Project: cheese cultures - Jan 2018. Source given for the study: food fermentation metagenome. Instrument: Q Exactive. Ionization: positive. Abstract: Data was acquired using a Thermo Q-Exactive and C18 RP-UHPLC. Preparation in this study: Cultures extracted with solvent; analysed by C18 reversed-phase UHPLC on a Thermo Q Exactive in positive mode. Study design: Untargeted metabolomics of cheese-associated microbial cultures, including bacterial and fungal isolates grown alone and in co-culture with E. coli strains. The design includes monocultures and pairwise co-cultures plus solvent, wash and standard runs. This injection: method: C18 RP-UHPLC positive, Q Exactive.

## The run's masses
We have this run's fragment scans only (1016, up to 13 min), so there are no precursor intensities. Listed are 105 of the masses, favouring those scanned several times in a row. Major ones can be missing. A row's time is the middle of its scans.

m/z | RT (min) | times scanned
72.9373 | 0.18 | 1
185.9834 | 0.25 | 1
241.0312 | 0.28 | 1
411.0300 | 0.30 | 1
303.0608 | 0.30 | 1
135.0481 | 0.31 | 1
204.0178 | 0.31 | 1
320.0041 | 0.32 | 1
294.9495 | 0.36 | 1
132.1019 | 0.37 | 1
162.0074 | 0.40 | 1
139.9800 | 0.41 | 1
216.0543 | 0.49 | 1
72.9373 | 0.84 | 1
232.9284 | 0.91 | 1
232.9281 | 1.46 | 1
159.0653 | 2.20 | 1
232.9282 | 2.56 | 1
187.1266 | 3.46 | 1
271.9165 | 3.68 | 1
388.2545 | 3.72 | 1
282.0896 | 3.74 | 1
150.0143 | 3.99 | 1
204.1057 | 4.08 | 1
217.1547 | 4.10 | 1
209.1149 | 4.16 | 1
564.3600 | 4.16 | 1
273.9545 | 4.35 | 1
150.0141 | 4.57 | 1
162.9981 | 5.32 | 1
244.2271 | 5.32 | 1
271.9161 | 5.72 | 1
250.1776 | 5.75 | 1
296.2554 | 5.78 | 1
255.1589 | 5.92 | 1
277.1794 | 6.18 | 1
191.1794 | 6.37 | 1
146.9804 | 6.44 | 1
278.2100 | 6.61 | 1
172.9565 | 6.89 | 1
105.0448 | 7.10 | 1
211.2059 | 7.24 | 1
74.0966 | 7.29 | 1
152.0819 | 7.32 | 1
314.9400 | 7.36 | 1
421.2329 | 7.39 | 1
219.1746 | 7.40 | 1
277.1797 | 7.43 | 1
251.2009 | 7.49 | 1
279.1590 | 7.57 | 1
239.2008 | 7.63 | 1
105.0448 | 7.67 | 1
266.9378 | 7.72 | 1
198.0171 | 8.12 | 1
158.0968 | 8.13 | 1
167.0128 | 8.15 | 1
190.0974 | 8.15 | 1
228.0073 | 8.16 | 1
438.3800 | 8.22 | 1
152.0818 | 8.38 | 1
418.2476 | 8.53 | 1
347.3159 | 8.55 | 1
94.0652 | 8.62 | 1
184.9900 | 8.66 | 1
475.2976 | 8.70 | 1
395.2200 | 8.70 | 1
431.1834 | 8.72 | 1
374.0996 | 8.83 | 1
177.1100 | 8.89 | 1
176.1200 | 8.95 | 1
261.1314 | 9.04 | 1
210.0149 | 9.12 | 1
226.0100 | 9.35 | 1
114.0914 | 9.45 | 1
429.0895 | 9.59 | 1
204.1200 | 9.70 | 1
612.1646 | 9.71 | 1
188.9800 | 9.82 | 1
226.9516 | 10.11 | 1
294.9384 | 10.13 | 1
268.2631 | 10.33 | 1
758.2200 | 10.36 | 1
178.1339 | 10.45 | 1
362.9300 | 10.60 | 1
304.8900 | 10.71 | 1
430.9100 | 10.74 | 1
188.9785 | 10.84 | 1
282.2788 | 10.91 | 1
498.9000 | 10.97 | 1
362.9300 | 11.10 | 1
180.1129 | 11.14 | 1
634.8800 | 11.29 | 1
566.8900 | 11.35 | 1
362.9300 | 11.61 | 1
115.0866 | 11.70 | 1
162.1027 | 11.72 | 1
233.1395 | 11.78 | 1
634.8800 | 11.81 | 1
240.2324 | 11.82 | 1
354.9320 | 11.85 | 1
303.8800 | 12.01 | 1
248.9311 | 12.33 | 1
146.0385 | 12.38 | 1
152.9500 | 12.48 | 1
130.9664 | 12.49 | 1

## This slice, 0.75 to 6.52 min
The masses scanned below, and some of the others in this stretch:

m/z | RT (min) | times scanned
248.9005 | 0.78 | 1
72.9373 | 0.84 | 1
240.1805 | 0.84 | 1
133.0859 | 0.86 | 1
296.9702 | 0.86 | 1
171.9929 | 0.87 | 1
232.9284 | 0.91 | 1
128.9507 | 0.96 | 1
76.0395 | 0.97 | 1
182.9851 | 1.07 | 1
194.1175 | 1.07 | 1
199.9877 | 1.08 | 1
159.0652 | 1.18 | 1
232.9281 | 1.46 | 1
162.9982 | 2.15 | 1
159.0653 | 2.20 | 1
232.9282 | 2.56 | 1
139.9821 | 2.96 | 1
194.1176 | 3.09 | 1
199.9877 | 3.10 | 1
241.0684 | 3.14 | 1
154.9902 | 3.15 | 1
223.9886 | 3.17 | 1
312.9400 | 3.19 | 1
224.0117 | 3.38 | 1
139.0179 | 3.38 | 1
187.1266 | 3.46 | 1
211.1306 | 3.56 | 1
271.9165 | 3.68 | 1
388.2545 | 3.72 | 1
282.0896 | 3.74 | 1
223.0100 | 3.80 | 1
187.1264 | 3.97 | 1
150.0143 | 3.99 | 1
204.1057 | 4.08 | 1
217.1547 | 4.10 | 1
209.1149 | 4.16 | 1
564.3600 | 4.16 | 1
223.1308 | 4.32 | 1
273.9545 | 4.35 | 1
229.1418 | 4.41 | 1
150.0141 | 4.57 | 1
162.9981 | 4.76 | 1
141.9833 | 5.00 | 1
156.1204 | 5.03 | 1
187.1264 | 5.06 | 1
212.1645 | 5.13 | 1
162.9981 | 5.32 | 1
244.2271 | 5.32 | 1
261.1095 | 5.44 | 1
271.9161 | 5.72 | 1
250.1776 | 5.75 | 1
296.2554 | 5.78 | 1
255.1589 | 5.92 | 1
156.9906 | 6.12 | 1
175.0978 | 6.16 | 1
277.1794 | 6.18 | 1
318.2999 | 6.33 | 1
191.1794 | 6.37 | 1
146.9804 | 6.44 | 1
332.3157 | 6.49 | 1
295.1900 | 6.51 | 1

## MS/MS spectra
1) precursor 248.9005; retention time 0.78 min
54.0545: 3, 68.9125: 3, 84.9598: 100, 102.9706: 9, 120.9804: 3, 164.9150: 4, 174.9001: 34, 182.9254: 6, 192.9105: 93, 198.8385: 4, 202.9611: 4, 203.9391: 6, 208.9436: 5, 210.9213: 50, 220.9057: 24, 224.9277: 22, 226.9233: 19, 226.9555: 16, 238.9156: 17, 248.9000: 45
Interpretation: Reads as inorganic or metal-containing ion. Estimated probability 0.80.

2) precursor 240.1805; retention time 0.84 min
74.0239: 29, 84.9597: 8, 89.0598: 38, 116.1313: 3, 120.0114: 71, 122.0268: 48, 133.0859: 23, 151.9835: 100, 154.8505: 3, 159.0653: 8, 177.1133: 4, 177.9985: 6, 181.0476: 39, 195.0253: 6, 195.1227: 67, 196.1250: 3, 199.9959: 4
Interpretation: Best ion formula, uncertain: C10H26NO5+. Some main peaks are unassigned, so the spectrum may be mixed.

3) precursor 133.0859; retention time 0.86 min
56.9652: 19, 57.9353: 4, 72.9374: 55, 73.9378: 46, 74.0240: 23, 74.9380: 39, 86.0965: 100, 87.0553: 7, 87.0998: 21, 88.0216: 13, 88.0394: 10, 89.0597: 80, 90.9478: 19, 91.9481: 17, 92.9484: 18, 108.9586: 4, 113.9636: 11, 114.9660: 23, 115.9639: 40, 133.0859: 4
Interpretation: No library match. No formula scored well.

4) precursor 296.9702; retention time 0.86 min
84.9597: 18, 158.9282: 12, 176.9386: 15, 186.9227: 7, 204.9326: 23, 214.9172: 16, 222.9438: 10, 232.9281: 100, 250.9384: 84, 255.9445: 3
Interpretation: Reads as inorganic or metal-containing ion. Estimated probability 0.80.

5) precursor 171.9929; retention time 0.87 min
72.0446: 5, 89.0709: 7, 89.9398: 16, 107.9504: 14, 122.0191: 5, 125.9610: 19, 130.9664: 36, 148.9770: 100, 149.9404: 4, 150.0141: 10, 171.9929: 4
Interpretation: Reads as inorganic or metal-containing ion. Estimated probability 0.80.

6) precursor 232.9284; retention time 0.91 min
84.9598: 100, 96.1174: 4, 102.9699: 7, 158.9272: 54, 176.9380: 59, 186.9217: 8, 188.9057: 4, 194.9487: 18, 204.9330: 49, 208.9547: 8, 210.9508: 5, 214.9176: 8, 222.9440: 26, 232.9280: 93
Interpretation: Reads as inorganic or metal-containing ion. Estimated probability 0.80.

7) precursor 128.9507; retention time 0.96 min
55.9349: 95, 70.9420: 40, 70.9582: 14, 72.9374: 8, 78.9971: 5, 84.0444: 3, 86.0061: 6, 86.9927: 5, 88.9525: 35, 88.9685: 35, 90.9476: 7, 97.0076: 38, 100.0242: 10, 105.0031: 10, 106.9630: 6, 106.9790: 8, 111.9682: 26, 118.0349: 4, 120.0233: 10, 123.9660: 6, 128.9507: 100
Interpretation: Reads as inorganic or metal-containing ion. Estimated probability 0.80.

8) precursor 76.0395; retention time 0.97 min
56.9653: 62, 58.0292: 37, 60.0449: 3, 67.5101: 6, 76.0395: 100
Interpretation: Ion formula C2H6NO2+; adduct and structure open.

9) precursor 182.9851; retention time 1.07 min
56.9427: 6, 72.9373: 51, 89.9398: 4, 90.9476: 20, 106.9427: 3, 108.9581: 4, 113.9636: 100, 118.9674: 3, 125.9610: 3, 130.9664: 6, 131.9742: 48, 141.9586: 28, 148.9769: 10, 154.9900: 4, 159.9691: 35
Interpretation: Reads as inorganic or metal-containing ion. Estimated probability 0.80.

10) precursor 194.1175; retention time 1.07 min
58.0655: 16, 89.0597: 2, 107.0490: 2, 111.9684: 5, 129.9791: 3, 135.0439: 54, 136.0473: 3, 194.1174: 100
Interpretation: Likely formula C11H16NO2 ([M]+, ion C11H16NO2+). Estimated probability 0.88.
Peak assignments: m/z 58.0655 C3H8N+; m/z 107.0490 C7H7O+ (C4H9NO lost); m/z 135.0439 C8H7O2+ (C3H9N lost); m/z 194.1174 precursor
Ranked candidates for C11H16NO2 [M]+: (4-carboxyphenyl)methyl-trimethylazanium, C[N+](C)(C)Cc1ccc(C(=O)O)cc1, p=0.57; (3-carboxyphenyl)methyl-trimethylazanium, C[N+](C)(C)Cc1cccc(C(=O)O)c1, p=0.06; none of these, p=0.37

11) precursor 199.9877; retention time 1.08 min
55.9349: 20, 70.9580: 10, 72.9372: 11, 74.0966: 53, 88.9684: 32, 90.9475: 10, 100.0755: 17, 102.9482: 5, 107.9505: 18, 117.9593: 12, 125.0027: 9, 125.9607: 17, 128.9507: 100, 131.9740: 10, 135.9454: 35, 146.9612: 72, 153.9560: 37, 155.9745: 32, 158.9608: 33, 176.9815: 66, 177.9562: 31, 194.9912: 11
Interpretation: Reads as inorganic or metal-containing ion. Estimated probability 0.80.

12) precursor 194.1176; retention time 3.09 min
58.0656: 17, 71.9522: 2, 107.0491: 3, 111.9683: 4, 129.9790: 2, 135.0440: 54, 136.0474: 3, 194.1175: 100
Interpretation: Likely formula C11H16NO2 ([M]+, ion C11H16NO2+). Estimated probability 0.88.
Peak assignments: m/z 58.0656 C3H8N+; m/z 107.0491 C7H7O+ (C4H9NO lost); m/z 135.0440 C8H7O2+ (C3H9N lost); m/z 194.1175 precursor
Ranked candidates for C11H16NO2 [M]+: (4-carboxyphenyl)methyl-trimethylazanium, C[N+](C)(C)Cc1ccc(C(=O)O)cc1, p=0.57; (3-carboxyphenyl)methyl-trimethylazanium, C[N+](C)(C)Cc1cccc(C(=O)O)c1, p=0.06; none of these, p=0.37

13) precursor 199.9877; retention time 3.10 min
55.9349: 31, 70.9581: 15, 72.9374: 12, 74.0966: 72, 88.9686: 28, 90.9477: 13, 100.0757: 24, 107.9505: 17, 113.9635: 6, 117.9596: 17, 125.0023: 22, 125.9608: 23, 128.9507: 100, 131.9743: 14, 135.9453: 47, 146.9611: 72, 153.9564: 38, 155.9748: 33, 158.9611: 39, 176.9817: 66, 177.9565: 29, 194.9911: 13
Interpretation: Reads as inorganic or metal-containing ion. Estimated probability 0.80.

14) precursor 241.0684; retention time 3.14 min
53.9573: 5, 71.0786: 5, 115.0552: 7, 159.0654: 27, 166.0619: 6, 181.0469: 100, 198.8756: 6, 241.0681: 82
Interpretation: [M+Na]+ of C9H14O6; probably triacetin, CC(=O)OCC(COC(C)=O)OC(C)=O or a near isomer. Estimated probability 0.71.
Peak assignments: m/z 159.0654 C7H11O4+ (C2H3NaO2 lost); m/z 181.0469 C7H10NaO4+ (C2H4O2 lost); m/z 241.0681 precursor
Ranked candidates for C9H14O6 [M+Na]+: triacetin, CC(=O)OCC(COC(C)=O)OC(C)=O, p=0.28; none of these, p=0.72

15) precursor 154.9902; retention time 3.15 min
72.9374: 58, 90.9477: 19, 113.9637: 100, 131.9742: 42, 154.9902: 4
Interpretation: Reads as inorganic or metal-containing ion. Estimated probability 0.80.

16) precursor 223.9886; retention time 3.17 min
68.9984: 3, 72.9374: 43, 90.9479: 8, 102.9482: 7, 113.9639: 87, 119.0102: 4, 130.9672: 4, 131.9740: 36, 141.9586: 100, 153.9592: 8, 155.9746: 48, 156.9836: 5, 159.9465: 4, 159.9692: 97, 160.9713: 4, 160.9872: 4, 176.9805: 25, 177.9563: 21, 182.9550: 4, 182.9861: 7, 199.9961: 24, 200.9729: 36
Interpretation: Reads as inorganic or metal-containing ion. Estimated probability 0.80.

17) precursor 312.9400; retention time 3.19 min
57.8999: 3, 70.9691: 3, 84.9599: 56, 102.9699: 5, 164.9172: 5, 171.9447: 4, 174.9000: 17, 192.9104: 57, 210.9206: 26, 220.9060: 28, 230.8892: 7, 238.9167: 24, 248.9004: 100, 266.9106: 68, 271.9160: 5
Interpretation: Reads as inorganic or metal-containing ion. Estimated probability 0.80.

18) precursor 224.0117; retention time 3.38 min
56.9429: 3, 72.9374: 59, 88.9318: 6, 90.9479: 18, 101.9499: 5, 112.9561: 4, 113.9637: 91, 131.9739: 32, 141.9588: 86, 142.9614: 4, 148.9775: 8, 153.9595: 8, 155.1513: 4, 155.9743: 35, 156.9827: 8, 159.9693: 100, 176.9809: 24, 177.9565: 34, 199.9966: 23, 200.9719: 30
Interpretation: Reads as inorganic or metal-containing ion. Estimated probability 0.80.

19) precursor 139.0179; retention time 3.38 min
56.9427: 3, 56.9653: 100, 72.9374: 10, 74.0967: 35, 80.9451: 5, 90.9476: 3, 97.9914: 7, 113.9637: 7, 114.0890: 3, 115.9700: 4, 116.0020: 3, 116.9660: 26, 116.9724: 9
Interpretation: Reads as inorganic or metal-containing ion. Estimated probability 0.80.

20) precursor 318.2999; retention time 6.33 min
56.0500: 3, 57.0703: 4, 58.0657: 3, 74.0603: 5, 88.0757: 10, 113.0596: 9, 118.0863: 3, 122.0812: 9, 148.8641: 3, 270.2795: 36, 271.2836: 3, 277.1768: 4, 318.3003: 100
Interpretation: Ion formula C18H40NO3+; adduct and structure open. Estimated probability 0.96. Class: Organonitrogen compounds.
Peak assignments: m/z 56.0500 C3H6N+; m/z 57.0703 C4H9+; m/z 58.0657 C3H8N+; m/z 74.0603 C3H8NO+; m/z 88.0757 C4H10NO+; m/z 113.0596 C6H9O2+; m/z 118.0863 C5H12NO2+; m/z 122.0812 C4H12NO3+; m/z 270.2795 C17H36NO+ (CH4O2 lost); m/z 318.3003 precursor
Ranked candidates for C18H40NO3 [M]+: CCCCCCCCCCCCCC[N+](O)(CCO)CCO (in silico), p=0.15; CCCCCCCCCCCCCC[N+](CO)(CO)CCO (in silico), p=0.05; none of these, p=0.80

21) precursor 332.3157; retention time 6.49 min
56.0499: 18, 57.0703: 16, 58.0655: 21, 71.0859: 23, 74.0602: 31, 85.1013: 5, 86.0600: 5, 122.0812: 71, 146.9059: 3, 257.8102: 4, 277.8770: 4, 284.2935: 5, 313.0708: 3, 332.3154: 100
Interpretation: Ion formula C19H42NO3+; adduct and structure open. Estimated probability 0.95. Class: Organonitrogen compounds.
Peak assignments: m/z 56.0499 C3H6N+; m/z 57.0703 C4H9+; m/z 58.0655 C3H8N+; m/z 71.0859 C5H11+; m/z 74.0602 C3H8NO+; m/z 85.1013 C6H13+; m/z 86.0600 C4H8NO+; m/z 122.0812 C4H12NO3+; m/z 284.2935 C18H38NO+ (CH4O2 lost); m/z 332.3154 precursor
Ranked candidates for C19H42NO3 [M]+: CCCCCCCCCCCCCCC[N+](O)(CCO)CCO (in silico), p=0.15; none of these, p=0.85

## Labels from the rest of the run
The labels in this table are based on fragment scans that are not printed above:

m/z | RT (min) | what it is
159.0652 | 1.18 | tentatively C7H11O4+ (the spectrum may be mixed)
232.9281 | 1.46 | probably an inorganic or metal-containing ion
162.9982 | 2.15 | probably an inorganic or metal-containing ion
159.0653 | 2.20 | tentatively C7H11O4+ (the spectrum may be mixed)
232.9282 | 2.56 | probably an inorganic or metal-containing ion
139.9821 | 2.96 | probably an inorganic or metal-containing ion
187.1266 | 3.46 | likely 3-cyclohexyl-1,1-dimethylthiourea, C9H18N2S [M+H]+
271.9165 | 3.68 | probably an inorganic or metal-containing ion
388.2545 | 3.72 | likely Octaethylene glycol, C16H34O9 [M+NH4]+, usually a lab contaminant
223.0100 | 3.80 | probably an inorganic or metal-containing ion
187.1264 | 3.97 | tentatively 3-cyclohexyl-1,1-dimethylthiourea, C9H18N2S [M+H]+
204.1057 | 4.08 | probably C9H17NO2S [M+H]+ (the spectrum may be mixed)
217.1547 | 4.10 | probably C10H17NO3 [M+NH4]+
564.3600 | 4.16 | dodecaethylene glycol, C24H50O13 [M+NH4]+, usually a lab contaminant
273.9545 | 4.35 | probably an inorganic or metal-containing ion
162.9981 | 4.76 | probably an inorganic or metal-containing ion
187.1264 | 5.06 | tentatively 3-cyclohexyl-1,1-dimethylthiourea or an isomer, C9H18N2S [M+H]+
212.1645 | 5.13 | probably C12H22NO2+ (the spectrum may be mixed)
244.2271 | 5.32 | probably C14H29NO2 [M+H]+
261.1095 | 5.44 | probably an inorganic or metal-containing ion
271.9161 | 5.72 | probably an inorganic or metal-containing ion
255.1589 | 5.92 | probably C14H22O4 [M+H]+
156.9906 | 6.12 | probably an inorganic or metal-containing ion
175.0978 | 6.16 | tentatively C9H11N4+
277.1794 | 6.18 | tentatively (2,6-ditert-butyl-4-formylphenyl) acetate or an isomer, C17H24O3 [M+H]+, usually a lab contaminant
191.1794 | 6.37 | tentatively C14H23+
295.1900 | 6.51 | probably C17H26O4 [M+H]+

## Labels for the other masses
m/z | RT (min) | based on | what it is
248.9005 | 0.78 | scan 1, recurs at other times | probably an inorganic or metal-containing ion (perhaps background, or a peak's tail)
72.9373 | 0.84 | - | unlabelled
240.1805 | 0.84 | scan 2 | tentatively C10H26NO5+ (the spectrum may be mixed)
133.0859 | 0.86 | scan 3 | unlabelled
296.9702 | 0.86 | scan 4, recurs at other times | probably an inorganic or metal-containing ion (perhaps background, or a peak's tail)
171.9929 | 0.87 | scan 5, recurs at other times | probably an inorganic or metal-containing ion (perhaps background, or a peak's tail)
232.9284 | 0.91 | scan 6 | probably an inorganic or metal-containing ion
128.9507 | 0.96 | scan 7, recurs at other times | probably an inorganic or metal-containing ion (perhaps background, or a peak's tail)
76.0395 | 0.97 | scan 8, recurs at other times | probably C2H6NO2+ (perhaps background, or a peak's tail)
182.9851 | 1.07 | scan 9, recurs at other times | probably an inorganic or metal-containing ion (perhaps background, or a peak's tail)
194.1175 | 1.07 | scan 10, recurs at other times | probably C11H16NO2 [M]+ (perhaps background, or a peak's tail)
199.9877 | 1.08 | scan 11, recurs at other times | probably an inorganic or metal-containing ion (perhaps background, or a peak's tail)
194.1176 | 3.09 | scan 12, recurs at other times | probably C11H16NO2 [M]+ (perhaps background, or a peak's tail)
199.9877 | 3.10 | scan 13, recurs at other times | probably an inorganic or metal-containing ion (perhaps background, or a peak's tail)
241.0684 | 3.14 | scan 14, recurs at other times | likely triacetin or an isomer, C9H14O6 [M+Na]+ (perhaps background, or a peak's tail)
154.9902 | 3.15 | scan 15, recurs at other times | probably an inorganic or metal-containing ion (perhaps background, or a peak's tail)
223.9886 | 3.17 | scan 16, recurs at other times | probably an inorganic or metal-containing ion (perhaps background, or a peak's tail)
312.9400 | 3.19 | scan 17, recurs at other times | probably an inorganic or metal-containing ion (perhaps background, or a peak's tail)
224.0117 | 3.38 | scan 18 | probably an inorganic or metal-containing ion
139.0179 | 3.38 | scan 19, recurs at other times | probably an inorganic or metal-containing ion (perhaps background, or a peak's tail)
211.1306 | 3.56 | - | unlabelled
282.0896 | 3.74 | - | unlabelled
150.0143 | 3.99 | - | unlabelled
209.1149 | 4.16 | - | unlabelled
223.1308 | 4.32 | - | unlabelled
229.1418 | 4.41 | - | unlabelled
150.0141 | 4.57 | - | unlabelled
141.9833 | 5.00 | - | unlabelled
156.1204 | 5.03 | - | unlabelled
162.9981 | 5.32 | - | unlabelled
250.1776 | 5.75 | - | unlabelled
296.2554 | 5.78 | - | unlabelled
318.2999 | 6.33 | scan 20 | C18H40NO3+
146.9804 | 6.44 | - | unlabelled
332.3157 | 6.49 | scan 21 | C19H42NO3+